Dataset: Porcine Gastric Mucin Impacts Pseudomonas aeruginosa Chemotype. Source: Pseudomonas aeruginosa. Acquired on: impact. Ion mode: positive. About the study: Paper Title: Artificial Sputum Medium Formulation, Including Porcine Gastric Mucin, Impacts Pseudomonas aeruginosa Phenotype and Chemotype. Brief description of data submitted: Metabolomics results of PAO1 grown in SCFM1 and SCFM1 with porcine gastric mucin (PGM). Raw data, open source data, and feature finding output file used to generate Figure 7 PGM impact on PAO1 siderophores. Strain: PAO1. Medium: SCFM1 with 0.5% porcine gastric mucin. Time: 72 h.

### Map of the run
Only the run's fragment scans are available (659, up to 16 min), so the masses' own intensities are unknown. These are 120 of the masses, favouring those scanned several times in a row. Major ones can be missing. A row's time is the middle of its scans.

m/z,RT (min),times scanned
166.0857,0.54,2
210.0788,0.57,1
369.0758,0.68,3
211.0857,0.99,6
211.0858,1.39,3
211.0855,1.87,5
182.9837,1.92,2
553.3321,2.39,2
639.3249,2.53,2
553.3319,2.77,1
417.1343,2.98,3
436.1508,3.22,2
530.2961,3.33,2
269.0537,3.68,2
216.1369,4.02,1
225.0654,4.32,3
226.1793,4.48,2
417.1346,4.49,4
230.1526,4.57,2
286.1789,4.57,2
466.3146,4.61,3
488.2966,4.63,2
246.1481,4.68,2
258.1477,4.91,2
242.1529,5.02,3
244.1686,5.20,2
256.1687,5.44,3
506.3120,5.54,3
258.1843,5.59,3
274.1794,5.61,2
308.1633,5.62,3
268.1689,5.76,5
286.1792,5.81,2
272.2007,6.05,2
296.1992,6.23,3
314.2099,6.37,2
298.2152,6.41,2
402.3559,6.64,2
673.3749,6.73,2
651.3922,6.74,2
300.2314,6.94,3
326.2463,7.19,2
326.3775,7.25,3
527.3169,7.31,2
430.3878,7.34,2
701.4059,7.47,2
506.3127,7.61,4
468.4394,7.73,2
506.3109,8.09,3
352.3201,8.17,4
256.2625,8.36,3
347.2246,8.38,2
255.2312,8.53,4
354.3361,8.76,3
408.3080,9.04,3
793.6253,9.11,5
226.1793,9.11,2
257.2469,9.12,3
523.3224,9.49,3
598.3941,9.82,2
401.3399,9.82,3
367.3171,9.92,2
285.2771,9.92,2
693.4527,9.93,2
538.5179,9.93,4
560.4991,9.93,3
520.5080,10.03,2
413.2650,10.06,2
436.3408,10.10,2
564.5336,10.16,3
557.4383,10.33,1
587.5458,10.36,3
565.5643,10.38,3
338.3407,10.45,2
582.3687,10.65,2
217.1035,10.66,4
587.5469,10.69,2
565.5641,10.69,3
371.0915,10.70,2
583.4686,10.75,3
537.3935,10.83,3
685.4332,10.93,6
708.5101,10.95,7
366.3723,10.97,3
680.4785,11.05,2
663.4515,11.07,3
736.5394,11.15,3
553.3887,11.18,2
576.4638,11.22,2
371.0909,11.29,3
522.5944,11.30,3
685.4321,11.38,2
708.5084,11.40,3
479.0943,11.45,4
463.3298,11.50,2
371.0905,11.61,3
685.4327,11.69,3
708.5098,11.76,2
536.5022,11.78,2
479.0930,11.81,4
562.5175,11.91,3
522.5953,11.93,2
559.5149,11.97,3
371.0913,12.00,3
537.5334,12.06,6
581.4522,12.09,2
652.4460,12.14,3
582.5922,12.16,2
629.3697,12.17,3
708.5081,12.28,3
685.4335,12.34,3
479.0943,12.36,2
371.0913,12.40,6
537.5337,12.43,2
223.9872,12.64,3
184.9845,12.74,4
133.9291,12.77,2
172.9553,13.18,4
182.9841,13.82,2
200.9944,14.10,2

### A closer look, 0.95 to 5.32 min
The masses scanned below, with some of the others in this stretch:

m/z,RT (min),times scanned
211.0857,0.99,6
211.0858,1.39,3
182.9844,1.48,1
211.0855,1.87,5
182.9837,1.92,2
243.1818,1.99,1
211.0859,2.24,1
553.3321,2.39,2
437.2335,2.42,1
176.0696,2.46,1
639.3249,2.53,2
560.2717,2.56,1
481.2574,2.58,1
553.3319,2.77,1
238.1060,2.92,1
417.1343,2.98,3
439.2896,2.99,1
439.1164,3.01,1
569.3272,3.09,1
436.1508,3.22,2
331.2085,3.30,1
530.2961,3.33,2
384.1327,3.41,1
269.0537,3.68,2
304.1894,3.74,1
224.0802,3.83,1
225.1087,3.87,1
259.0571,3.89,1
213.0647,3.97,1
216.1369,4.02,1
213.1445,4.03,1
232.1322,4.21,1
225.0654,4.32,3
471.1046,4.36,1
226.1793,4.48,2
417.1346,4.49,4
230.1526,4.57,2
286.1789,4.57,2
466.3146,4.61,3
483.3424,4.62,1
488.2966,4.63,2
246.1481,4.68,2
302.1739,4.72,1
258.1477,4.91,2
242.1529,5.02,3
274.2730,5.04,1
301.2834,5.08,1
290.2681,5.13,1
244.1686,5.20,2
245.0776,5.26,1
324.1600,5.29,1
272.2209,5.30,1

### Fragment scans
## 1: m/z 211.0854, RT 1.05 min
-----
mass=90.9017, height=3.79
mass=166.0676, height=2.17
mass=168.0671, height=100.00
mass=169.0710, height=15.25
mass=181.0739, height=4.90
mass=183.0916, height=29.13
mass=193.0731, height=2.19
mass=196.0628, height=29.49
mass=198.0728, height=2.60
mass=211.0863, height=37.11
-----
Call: Neutral formula C13H10N2O ([M+H]+); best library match Pyocyanin, SMILES Cn1c2cccc(=O)c-2nc2ccccc21.
Annotated peaks:
- 168.0671 = C11H8N2+•
- 183.0916 = C12H11N2+ (loss of CO)
- 196.0628 = C12H8N2O+•
- 211.0863 = C13H11N2O+ (precursor)

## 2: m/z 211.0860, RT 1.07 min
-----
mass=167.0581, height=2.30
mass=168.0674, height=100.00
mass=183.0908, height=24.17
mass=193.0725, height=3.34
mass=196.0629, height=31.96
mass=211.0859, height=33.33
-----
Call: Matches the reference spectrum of Pyocyanin. Formula C13H10N2O, ion [M+H]+, structure c1(=O)cccc2n(C)c3ccccc3nc1-2.
Annotated peaks:
- 168.0674 = C11H8N2+•
- 183.0908 = C12H11N2+ (loss of CO)
- 196.0629 = C12H8N2O+•
- 211.0859 = C13H11N2O+ (precursor)

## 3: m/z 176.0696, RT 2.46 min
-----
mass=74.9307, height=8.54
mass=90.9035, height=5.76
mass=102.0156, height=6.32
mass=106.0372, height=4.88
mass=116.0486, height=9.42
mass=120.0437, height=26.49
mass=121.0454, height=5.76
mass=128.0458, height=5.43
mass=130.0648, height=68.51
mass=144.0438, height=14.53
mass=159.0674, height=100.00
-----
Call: Likely formula C10H9NO2 ([M+H]+, ion C10H10NO2+).
Ranked candidates for C10H9NO2 [M+H]+:
- 1-hydroxy-2-methylquinolin-4-one, Cc1cc(=O)c2ccccc2n1O 0.46
- none of these 0.54
Annotated peaks:
- 116.0486 = C8H6N+ (loss of C2H4O2)
- 120.0437 = C7H6NO+ (loss of C3H4O)
- 130.0648 = C9H8N+ (loss of CH2O2)
- 144.0438 = C9H6NO+ (loss of CH4O)
- 159.0674 = C10H9NO+•

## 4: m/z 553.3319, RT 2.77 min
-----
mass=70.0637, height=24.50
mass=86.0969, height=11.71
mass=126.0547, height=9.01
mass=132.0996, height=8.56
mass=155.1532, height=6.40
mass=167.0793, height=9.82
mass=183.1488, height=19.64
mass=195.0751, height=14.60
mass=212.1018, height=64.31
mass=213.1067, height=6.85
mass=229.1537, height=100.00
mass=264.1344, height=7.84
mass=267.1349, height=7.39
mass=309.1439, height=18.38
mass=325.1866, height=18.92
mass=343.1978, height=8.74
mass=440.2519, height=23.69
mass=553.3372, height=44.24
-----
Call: Likely formula C26H44N6O7 ([M+H]+, ion C26H45N6O7+).
Annotated peaks:
- 86.0969 = C5H12N+
- 126.0547 = C6H8NO2+
- 155.1532 = C9H19N2+
- 183.1488 = C10H19N2O+
- 195.0751 = C9H11N2O3+
- 212.1018 = C9H14N3O3+
- 229.1537 = C11H21N2O3+
- 264.1344 = C13H18N3O3+
- 267.1349 = C14H15N6+
- 309.1439 = C15H21N2O5+
- 325.1866 = C15H25N4O4+
- 440.2519 = C25H34N3O4+
- 553.3372 = C26H45N6O7+ (precursor)

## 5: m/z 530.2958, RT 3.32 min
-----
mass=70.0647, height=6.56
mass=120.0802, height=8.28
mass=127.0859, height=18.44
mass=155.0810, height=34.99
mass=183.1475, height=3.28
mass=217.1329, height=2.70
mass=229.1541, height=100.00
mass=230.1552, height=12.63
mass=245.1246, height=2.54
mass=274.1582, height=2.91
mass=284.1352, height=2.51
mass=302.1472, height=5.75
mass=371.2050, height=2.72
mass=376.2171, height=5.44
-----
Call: Likely formula C27H39N5O6 ([M+H]+, ion C27H40N5O6+). Class: Polypeptides.
Ranked candidates for C27H39N5O6 [M+H]+:
- CCC(C)C(NC(=O)C1CCCN1C(=O)C(Cc1ccccc1)NC(=O)C1CCCN1C(=O)CN)C(=O)O 0.49
- CC(C)CC(NC(=O)C1CCCN1C(=O)C(Cc1ccccc1)NC(=O)C1CCCN1C(=O)CN)C(=O)O 0.21
- none of these 0.30
Annotated peaks:
- 70.0647 = C4H8N+
- 120.0802 = C8H10N+
- 127.0859 = C6H11N2O+
- 155.0810 = C7H11N2O2+
- 229.1541 = C11H21N2O3+
- 302.1472 = C16H20N3O3+
- 376.2171 = C15H30N5O6+ (loss of C12H10)

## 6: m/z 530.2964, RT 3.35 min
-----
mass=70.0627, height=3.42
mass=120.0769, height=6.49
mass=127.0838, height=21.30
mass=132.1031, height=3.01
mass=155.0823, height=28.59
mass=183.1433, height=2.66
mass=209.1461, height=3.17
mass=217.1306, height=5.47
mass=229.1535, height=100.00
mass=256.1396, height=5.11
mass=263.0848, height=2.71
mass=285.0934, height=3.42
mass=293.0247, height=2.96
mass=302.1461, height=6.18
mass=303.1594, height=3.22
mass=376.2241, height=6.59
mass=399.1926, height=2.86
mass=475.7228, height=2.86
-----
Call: Likely formula C27H39N5O6 ([M+H]+, ion C27H40N5O6+).
Ranked candidates for C27H39N5O6 [M+H]+:
- CCC(C)C(NC(=O)C1CCCN1C(=O)C(Cc1ccccc1)NC(=O)C1CCCN1C(=O)CN)C(=O)O 0.49
- CC(C)CC(NC(=O)C1CCCN1C(=O)C(Cc1ccccc1)NC(=O)C1CCCN1C(=O)CN)C(=O)O 0.21
- none of these 0.30
Annotated peaks:
- 120.0769 = C3H10N3O2+
- 229.1535 = C11H21N2O3+
- 256.1396 = C10H18N5O3+
- 302.1461 = C11H20N5O5+

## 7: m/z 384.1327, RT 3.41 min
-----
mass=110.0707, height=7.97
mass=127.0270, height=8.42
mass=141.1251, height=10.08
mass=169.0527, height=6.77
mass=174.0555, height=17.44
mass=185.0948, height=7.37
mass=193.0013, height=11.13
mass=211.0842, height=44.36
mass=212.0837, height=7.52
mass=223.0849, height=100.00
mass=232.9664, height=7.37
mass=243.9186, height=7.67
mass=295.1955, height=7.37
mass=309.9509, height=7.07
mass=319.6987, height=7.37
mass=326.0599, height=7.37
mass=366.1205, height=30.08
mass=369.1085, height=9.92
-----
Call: Low-mass fragments fit 110.0707 C5H8N3+. No formula scored well. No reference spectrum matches.

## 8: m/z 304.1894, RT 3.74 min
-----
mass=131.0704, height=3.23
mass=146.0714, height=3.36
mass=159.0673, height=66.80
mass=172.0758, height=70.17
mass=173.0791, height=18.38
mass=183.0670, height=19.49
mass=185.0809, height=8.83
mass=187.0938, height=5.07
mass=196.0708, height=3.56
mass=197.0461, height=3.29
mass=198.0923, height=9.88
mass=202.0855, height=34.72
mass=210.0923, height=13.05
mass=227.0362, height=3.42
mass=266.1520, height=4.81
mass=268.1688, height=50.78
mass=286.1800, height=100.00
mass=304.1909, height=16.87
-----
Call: Ion formula C18H26NO3+; adduct and structure open.
Annotated peaks:
- 159.0673 = C10H9NO+•
- 172.0758 = C11H10NO+ (loss of C7H16O2)
- 202.0855 = C12H12NO2+ (loss of C6H14O)
- 268.1688 = C18H22NO+ (loss of 2 H2O)
- 286.1800 = C18H24NO2+ (loss of H2O)
- 304.1909 = C18H26NO3+ (precursor)

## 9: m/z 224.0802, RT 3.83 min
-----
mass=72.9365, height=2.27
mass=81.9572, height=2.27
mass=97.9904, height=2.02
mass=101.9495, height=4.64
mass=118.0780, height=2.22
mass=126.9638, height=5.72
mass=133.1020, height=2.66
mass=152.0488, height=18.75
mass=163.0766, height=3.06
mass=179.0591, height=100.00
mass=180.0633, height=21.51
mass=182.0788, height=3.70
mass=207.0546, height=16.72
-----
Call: [M+H]+ of C13H9N3O; best candidate, uncertain: phenazine-1-carboxamide, NC(=O)c1cccc2nc3ccccc3nc12. This scan alone may not settle the call.
Ranked candidates for C13H9N3O [M+H]+:
- phenazine-1-carboxamide, NC(=O)c1cccc2nc3ccccc3nc12 0.69
- none of these 0.31
Annotated peaks:
- 152.0488 = C11H6N+ (loss of C2H4N2O)
- 179.0591 = C12H7N2+ (loss of CH3NO)
- 207.0546 = C13H7N2O+ (loss of NH3)

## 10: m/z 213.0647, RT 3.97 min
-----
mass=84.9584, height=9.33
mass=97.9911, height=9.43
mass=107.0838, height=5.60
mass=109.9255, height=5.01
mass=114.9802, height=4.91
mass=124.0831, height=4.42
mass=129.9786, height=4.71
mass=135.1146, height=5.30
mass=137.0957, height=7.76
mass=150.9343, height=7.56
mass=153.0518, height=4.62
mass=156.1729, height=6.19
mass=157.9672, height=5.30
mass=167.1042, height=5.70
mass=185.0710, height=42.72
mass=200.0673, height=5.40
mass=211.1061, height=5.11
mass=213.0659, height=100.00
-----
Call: Likely formula C12H8N2O2 ([M+H]+, ion C12H9N2O2+).

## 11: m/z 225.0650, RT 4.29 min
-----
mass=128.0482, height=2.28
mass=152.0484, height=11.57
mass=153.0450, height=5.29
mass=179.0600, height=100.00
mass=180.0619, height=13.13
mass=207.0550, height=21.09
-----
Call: [M+H]+, C13H8N2O2, O=C(O)c1cccc2nc3ccccc3nc12, phenazine-1-carboxylic acid [level 2].
Annotated peaks:
- 128.0482 = C9H6N+ (loss of C4H3NO2)
- 152.0484 = C11H6N+ (loss of C2H3NO2)
- 179.0600 = C12H7N2+ (loss of CH2O2)
- 207.0550 = C13H7N2O+ (loss of H2O)

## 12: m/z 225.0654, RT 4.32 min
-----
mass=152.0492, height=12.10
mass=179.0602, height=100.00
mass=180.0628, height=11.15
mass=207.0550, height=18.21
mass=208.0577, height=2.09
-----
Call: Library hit: phenazine-1-carboxylic acid; C13H8N2O2; [M+H]+; O=C(O)c1cccc2nc3ccccc3nc12.
Annotated peaks:
- 152.0492 = C11H6N+ (loss of C2H3NO2)
- 179.0602 = C12H7N2+ (loss of CH2O2)
- 207.0550 = C13H7N2O+ (loss of H2O)

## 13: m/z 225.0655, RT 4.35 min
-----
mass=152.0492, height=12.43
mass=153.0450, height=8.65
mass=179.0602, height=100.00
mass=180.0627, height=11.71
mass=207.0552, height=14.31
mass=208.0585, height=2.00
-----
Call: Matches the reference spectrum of phenazine-1-carboxylic acid. Formula C13H8N2O2, ion [M+H]+, structure O=C(O)c1cccc2nc3ccccc3nc12.
Annotated peaks:
- 152.0492 = C11H6N+ (loss of C2H3NO2)
- 179.0602 = C12H7N2+ (loss of CH2O2)
- 207.0552 = C13H7N2O+ (loss of H2O)

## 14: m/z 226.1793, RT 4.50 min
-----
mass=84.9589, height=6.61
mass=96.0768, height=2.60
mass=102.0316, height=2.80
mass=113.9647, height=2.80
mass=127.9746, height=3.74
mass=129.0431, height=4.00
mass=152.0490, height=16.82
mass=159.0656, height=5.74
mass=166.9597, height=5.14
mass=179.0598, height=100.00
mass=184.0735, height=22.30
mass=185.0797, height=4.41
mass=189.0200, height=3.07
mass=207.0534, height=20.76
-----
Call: Ion formula probably C13H24NO2+. This ion alone may not settle the call. Some main peaks are unassigned, so the spectrum may be mixed.

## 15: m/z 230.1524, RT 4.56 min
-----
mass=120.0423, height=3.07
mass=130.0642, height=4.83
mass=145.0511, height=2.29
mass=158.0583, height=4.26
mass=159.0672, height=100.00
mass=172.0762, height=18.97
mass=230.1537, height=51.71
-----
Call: Likely formula C15H19NO ([M+H]+, ion C15H20NO+).
Ranked candidates for C15H19NO [M+H]+:
- 2-hexyl-1H-quinolin-4-one, CCCCCCc1cc(=O)c2ccccc2[nH]1 (in silico) 0.19
- 2-(2,3-dimethylbutyl)quinoline-4-one, CC(C)C(C)Cc1cc(=O)c2ccccc2[nH]1 0.07
- none of these 0.74
Annotated peaks:
- 130.0642 = C9H8N+ (loss of C6H12O)
- 159.0672 = C10H9NO+•
- 230.1537 = C15H20NO+ (precursor)

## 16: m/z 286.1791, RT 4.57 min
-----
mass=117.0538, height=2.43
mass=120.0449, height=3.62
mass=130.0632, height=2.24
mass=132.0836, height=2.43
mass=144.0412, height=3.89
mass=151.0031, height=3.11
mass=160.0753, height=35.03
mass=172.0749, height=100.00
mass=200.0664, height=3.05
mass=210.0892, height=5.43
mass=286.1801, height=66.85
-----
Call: Likely formula C18H23NO2 ([M+H]+, ion C18H24NO2+). Class: Quinolines and derivatives.
Annotated peaks:
- 160.0753 = C10H10NO+ (loss of C8H14O)
- 172.0749 = C11H10NO+ (loss of C7H14O)
- 286.1801 = C18H24NO2+ (precursor)

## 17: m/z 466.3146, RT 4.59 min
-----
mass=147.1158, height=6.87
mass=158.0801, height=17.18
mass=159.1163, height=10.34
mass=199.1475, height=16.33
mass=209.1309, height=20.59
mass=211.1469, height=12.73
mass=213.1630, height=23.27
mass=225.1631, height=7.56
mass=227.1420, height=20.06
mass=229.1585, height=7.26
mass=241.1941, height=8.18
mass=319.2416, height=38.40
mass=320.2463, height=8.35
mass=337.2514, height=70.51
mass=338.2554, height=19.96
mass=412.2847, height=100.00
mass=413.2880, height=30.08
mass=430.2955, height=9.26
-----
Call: Level 3: C26H43NO6 | [M+H]+ | glycocholic acid or isomer | CC(CCC(=O)NCC(=O)O)C1CCC2C3C(O)CC4CC(O)CCC4(C)C3CC(O)C12C Alternative with the same formula: glycohyocholic acid (CC(CCC(=O)NCC(=O)O)C1CCC2C3C(O)C(O)C4CC(O)CCC4(C)C3CCC12C).
Annotated peaks:
- 147.1158 = C11H15+
- 158.0801 = C7H12NO3+
- 159.1163 = C12H15+
- 199.1475 = C15H19+
- 209.1309 = C16H17+
- 211.1469 = C16H19+
- 213.1630 = C16H21+
- 225.1631 = C17H21+
- 227.1420 = C16H19O+
- 229.1585 = C16H21O+
- 241.1941 = C18H25+
- 319.2416 = C24H31+
- 337.2514 = C24H33O+
- 412.2847 = C26H38NO3+ (loss of 3 H2O)
- 430.2955 = C26H40NO4+ (loss of 2 H2O)

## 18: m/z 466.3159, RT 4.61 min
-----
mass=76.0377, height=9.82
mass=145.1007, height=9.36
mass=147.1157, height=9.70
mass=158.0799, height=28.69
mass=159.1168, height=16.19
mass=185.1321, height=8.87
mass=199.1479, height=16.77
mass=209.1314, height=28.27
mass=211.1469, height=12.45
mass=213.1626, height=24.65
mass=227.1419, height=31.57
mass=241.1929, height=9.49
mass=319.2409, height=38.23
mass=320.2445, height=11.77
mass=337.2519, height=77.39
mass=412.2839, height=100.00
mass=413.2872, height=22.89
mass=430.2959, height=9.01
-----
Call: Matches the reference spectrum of glycocholic acid. Formula C26H43NO6, ion [M+H]+, structure CC(CCC(=O)NCC(=O)O)C1CCC2C3C(O)CC4CC(O)CCC4(C)C3CC(O)C12C.
Annotated peaks:
- 145.1007 = C11H13+
- 147.1157 = C11H15+
- 158.0799 = C7H12NO3+ (piece *C(C)CCC(=O)NCC(=O)O)
- 159.1168 = C12H15+
- 185.1321 = C14H17+
- 199.1479 = C15H19+
- 209.1314 = C16H17+
- 211.1469 = C16H19+
- 213.1626 = C16H21+
- 227.1419 = C16H19O+
- 241.1929 = C18H25+
- 319.2409 = C24H31+
- 337.2519 = C24H33O+
- 412.2839 = C26H38NO3+ (loss of 3 H2O)
- 430.2959 = C26H40NO4+ (loss of 2 H2O)

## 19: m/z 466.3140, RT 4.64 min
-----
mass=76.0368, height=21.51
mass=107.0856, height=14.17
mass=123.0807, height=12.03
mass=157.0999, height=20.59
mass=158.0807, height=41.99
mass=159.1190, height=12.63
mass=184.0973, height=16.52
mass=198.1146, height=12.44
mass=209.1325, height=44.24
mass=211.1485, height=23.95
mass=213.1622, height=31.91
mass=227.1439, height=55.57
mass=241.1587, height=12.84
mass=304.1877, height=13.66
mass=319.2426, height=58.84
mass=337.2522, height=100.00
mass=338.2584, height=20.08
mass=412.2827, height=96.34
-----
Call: [M+H]+ of C26H43NO6. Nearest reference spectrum glycocholic acid, CC(CCC(=O)NCC(=O)O)C1CCC2C3C(O)CC4CC(O)CCC4(C)C3CC(O)C12C; the fit is partial, so an isomer is as likely.
Annotated peaks:
- 107.0856 = C8H11+
- 157.0999 = C12H13+
- 158.0807 = C7H12NO3+
- 209.1325 = C16H17+
- 211.1485 = C16H19+
- 213.1622 = C16H21+
- 241.1587 = C17H21O+
- 319.2426 = C24H31+
- 337.2522 = C24H33O+
- 412.2827 = C26H38NO3+ (loss of 3 H2O)

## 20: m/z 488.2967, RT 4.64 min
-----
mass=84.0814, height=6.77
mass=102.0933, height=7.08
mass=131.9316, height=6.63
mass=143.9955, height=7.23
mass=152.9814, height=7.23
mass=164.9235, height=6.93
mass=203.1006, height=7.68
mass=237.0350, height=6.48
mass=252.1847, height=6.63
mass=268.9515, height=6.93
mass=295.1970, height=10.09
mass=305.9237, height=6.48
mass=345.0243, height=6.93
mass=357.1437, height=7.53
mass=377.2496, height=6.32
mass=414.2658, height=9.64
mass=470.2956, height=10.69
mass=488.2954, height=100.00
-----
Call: Appears at about the same time as scan 18, and the two masses fit one molecule, C26H43NO6, as [M+H]+ there and [M+Na]+ here. That would make the ion C26H43NNaO6+.

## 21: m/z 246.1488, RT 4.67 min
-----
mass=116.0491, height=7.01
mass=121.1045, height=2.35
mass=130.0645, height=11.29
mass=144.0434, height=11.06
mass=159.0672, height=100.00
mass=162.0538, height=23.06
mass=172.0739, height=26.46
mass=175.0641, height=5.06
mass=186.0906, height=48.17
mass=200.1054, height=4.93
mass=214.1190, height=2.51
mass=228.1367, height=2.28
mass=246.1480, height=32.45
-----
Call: Likely formula C15H19NO2 ([M+H]+, ion C15H20NO2+).
Ranked candidates for C15H19NO2 [M+H]+:
- 2-hexyl-1-hydroxyquinolin-4-one, CCCCCCc1cc(=O)c2ccccc2n1O 0.47
- none of these 0.53
Annotated peaks:
- 116.0491 = C8H6N+ (loss of C7H14O2)
- 130.0645 = C9H8N+ (loss of C6H12O2)
- 144.0434 = C9H6NO+ (loss of C6H14O)
- 159.0672 = C10H9NO+•
- 162.0538 = C9H8NO2+ (loss of C6H12)
- 186.0906 = C12H12NO+ (loss of C3H8O)
- 200.1054 = C13H14NO+ (loss of C2H6O)
- 246.1480 = C15H20NO2+ (precursor)

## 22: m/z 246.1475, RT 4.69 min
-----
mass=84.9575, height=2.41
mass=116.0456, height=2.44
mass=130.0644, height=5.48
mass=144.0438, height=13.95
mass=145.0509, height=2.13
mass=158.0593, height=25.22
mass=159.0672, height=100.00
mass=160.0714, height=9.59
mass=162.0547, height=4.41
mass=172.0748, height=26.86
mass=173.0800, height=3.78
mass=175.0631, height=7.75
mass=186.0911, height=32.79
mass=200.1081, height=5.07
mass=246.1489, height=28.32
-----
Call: Likely formula C15H19NO2 ([M+H]+, ion C15H20NO2+).
Ranked candidates for C15H19NO2 [M+H]+:
- 2-hexyl-1-hydroxyquinolin-4-one, CCCCCCc1cc(=O)c2ccccc2n1O 0.47
- none of these 0.53
Annotated peaks:
- 130.0644 = C9H8N+ (loss of C6H12O2)
- 144.0438 = C9H6NO+ (loss of C6H14O)
- 158.0593 = C10H8NO+ (loss of C5H12O)
- 159.0672 = C10H9NO+•
- 162.0547 = C9H8NO2+ (loss of C6H12)
- 172.0748 = C11H10NO+ (loss of C4H10O)
- 186.0911 = C12H12NO+ (loss of C3H8O)
- 246.1489 = C15H20NO2+ (precursor)

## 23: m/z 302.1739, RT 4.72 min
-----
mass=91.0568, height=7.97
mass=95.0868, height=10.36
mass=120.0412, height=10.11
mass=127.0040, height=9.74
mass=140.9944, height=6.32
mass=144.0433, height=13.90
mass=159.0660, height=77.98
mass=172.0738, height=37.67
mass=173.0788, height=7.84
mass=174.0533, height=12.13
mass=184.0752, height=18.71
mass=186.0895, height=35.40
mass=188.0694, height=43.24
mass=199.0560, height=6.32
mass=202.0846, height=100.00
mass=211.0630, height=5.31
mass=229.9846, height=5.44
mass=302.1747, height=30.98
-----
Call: Ion formula C18H24NO3+; adduct and structure open. This scan alone may not settle the call.

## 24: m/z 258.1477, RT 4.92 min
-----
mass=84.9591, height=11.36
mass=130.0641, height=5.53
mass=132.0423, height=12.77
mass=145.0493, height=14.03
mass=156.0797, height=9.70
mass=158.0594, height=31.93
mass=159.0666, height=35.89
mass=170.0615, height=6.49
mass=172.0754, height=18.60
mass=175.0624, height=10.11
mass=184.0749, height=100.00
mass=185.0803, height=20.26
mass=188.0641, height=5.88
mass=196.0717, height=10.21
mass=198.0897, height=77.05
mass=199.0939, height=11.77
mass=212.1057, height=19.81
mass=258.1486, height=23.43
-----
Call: Formula C16H19NO2 ([M+H]+), rings plus double bonds: 8. No structure assigned.
Annotated peaks:
- 130.0641 = C9H8N+ (loss of C7H12O2)
- 156.0797 = C11H10N+ (loss of C5H10O2)
- 158.0594 = C10H8NO+ (loss of C6H12O)
- 159.0666 = C10H9NO+•
- 172.0754 = C11H10NO+ (loss of C5H10O)
- 175.0624 = C10H9NO2+•
- 184.0749 = C12H10NO+ (loss of C4H10O)
- 198.0897 = C13H12NO+ (loss of C3H8O)
- 212.1057 = C14H14NO+ (loss of C2H6O)
- 258.1486 = C16H20NO2+ (precursor)

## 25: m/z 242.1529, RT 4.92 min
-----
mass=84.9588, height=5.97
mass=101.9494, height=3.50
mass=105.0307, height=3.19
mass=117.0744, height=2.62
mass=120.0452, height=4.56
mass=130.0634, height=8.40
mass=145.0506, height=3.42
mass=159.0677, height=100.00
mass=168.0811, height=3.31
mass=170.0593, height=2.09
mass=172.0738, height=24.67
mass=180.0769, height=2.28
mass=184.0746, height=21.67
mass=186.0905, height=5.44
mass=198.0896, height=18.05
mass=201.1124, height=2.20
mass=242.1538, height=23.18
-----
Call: Ion formula C16H20NO+; adduct and structure open.
Annotated peaks:
- 159.0677 = C10H9NO+•
- 184.0746 = C12H10NO+ (loss of C4H10)
- 186.0905 = C12H12NO+ (loss of C4H8)
- 198.0896 = C13H12NO+ (loss of C3H8)
- 242.1538 = C16H20NO+ (precursor)

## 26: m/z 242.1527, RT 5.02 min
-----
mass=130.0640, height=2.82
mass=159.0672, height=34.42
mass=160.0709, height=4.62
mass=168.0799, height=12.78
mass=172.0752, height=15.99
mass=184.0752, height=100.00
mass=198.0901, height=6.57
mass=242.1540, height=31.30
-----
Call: Formula C16H19NO, ion [M+H]+. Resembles 2-(hept-2-en-1-yl)quinolin-4(1H)-one (c1(=O)cc(CC=CCCCC)[nH]c2ccccc12) but not peak for peak; possibly an isomer.
Annotated peaks:
- 130.0640 = C9H8N+ (loss of C7H12O)
- 159.0672 = C10H9NO+•
- 172.0752 = C11H10NO+ (loss of C5H10)
- 184.0752 = C12H10NO+ (loss of C4H10)
- 198.0901 = C13H12NO+ (loss of C3H8)
- 242.1540 = C16H20NO+ (precursor)

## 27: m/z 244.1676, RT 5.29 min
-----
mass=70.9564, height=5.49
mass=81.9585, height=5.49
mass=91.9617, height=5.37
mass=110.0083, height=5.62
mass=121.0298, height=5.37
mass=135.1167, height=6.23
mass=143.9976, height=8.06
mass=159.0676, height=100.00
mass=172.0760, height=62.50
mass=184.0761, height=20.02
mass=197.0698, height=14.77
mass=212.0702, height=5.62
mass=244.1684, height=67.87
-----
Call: Likely formula C16H21NO ([M+H]+, ion C16H22NO+). This scan alone may not settle the call.
Ranked candidates for C16H21NO [M+H]+:
- HHQ, CCCCCCCc1cc(=O)c2ccccc2[nH]1 0.35
- 2-(5-methylhexyl)-1H-quinolin-4-one, CC(C)CCCCc1cc(=O)c2ccccc2[nH]1 0.03
- none of these 0.62
Annotated peaks:
- 135.1167 = C10H15+ (loss of C6H7NO)
- 159.0676 = C10H9NO+•
- 172.0760 = C11H10NO+ (loss of C5H12)
- 244.1684 = C16H22NO+ (precursor)

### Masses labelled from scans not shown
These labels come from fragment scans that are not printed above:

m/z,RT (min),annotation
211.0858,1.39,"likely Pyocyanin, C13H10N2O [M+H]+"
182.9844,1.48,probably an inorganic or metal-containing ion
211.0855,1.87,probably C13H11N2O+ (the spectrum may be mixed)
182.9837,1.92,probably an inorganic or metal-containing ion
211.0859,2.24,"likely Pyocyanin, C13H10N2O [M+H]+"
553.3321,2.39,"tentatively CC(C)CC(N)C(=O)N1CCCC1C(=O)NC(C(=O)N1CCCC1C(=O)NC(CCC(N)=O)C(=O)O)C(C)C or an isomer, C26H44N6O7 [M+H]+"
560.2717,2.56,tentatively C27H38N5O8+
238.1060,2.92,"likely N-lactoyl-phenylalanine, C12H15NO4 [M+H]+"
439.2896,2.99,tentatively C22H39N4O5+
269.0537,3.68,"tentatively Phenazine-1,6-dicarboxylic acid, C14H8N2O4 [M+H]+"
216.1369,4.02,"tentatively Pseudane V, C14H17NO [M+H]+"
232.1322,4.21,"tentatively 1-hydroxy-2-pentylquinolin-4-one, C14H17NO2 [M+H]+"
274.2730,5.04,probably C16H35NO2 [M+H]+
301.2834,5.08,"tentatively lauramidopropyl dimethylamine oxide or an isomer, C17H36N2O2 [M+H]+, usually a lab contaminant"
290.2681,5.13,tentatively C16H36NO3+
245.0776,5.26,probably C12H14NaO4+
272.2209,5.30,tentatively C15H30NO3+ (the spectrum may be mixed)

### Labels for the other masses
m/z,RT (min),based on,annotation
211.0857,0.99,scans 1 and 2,"putatively Pyocyanin, C13H10N2O [M+H]+"
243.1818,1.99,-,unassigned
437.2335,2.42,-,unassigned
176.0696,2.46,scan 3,probably C10H9NO2 [M+H]+
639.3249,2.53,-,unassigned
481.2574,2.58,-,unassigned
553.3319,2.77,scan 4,probably C26H44N6O7 [M+H]+
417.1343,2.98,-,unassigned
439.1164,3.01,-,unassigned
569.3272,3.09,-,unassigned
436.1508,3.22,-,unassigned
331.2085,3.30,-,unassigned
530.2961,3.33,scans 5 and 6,probably C27H39N5O6 [M+H]+
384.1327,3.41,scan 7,unassigned
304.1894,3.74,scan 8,C18H26NO3+
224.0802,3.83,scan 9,"tentatively phenazine-1-carboxamide, C13H9N3O [M+H]+"
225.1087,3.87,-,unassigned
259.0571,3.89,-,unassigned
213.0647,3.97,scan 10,probably C12H8N2O2 [M+H]+
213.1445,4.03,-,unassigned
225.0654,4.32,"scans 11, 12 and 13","putatively phenazine-1-carboxylic acid, C13H8N2O2 [M+H]+"
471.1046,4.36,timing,probably [2M+Na]+ of the molecule that gives 225.0654 (putatively phenazine-1-carboxylic acid)
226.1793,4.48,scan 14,tentatively C13H24NO2+ (the spectrum may be mixed)
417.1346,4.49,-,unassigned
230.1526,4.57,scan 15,probably C15H19NO [M+H]+
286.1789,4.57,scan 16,probably C18H23NO2 [M+H]+
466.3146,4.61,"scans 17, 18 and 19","putatively glycocholic acid, C26H43NO6 [M+H]+"
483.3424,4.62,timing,probably [M+NH4]+ of the molecule that gives 466.3146 (putatively glycocholic acid)
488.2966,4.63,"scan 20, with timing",probably [M+Na]+ of the molecule that gives 466.3146 (putatively glycocholic acid)
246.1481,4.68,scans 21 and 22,probably C15H19NO2 [M+H]+
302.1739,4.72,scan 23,probably C18H24NO3+
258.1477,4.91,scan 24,probably C16H19NO2 [M+H]+
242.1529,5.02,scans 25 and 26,"tentatively 2-(hept-2-en-1-yl)quinolin-4(1H)-one or an isomer, C16H19NO [M+H]+"
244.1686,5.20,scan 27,probably C16H21NO [M+H]+
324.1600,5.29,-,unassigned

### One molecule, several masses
- At 4.32 min, 2 masses probably come from one molecule, putatively phenazine-1-carboxylic acid (C13H8N2O2): 225.0654 [M+H]+ and 471.1046 [2M+Na]+.
- At 4.61 min, 3 masses probably come from one molecule, putatively glycocholic acid (C26H43NO6): 466.3146 [M+H]+, 488.2966 [M+Na]+ and 483.3424 [M+NH4]+.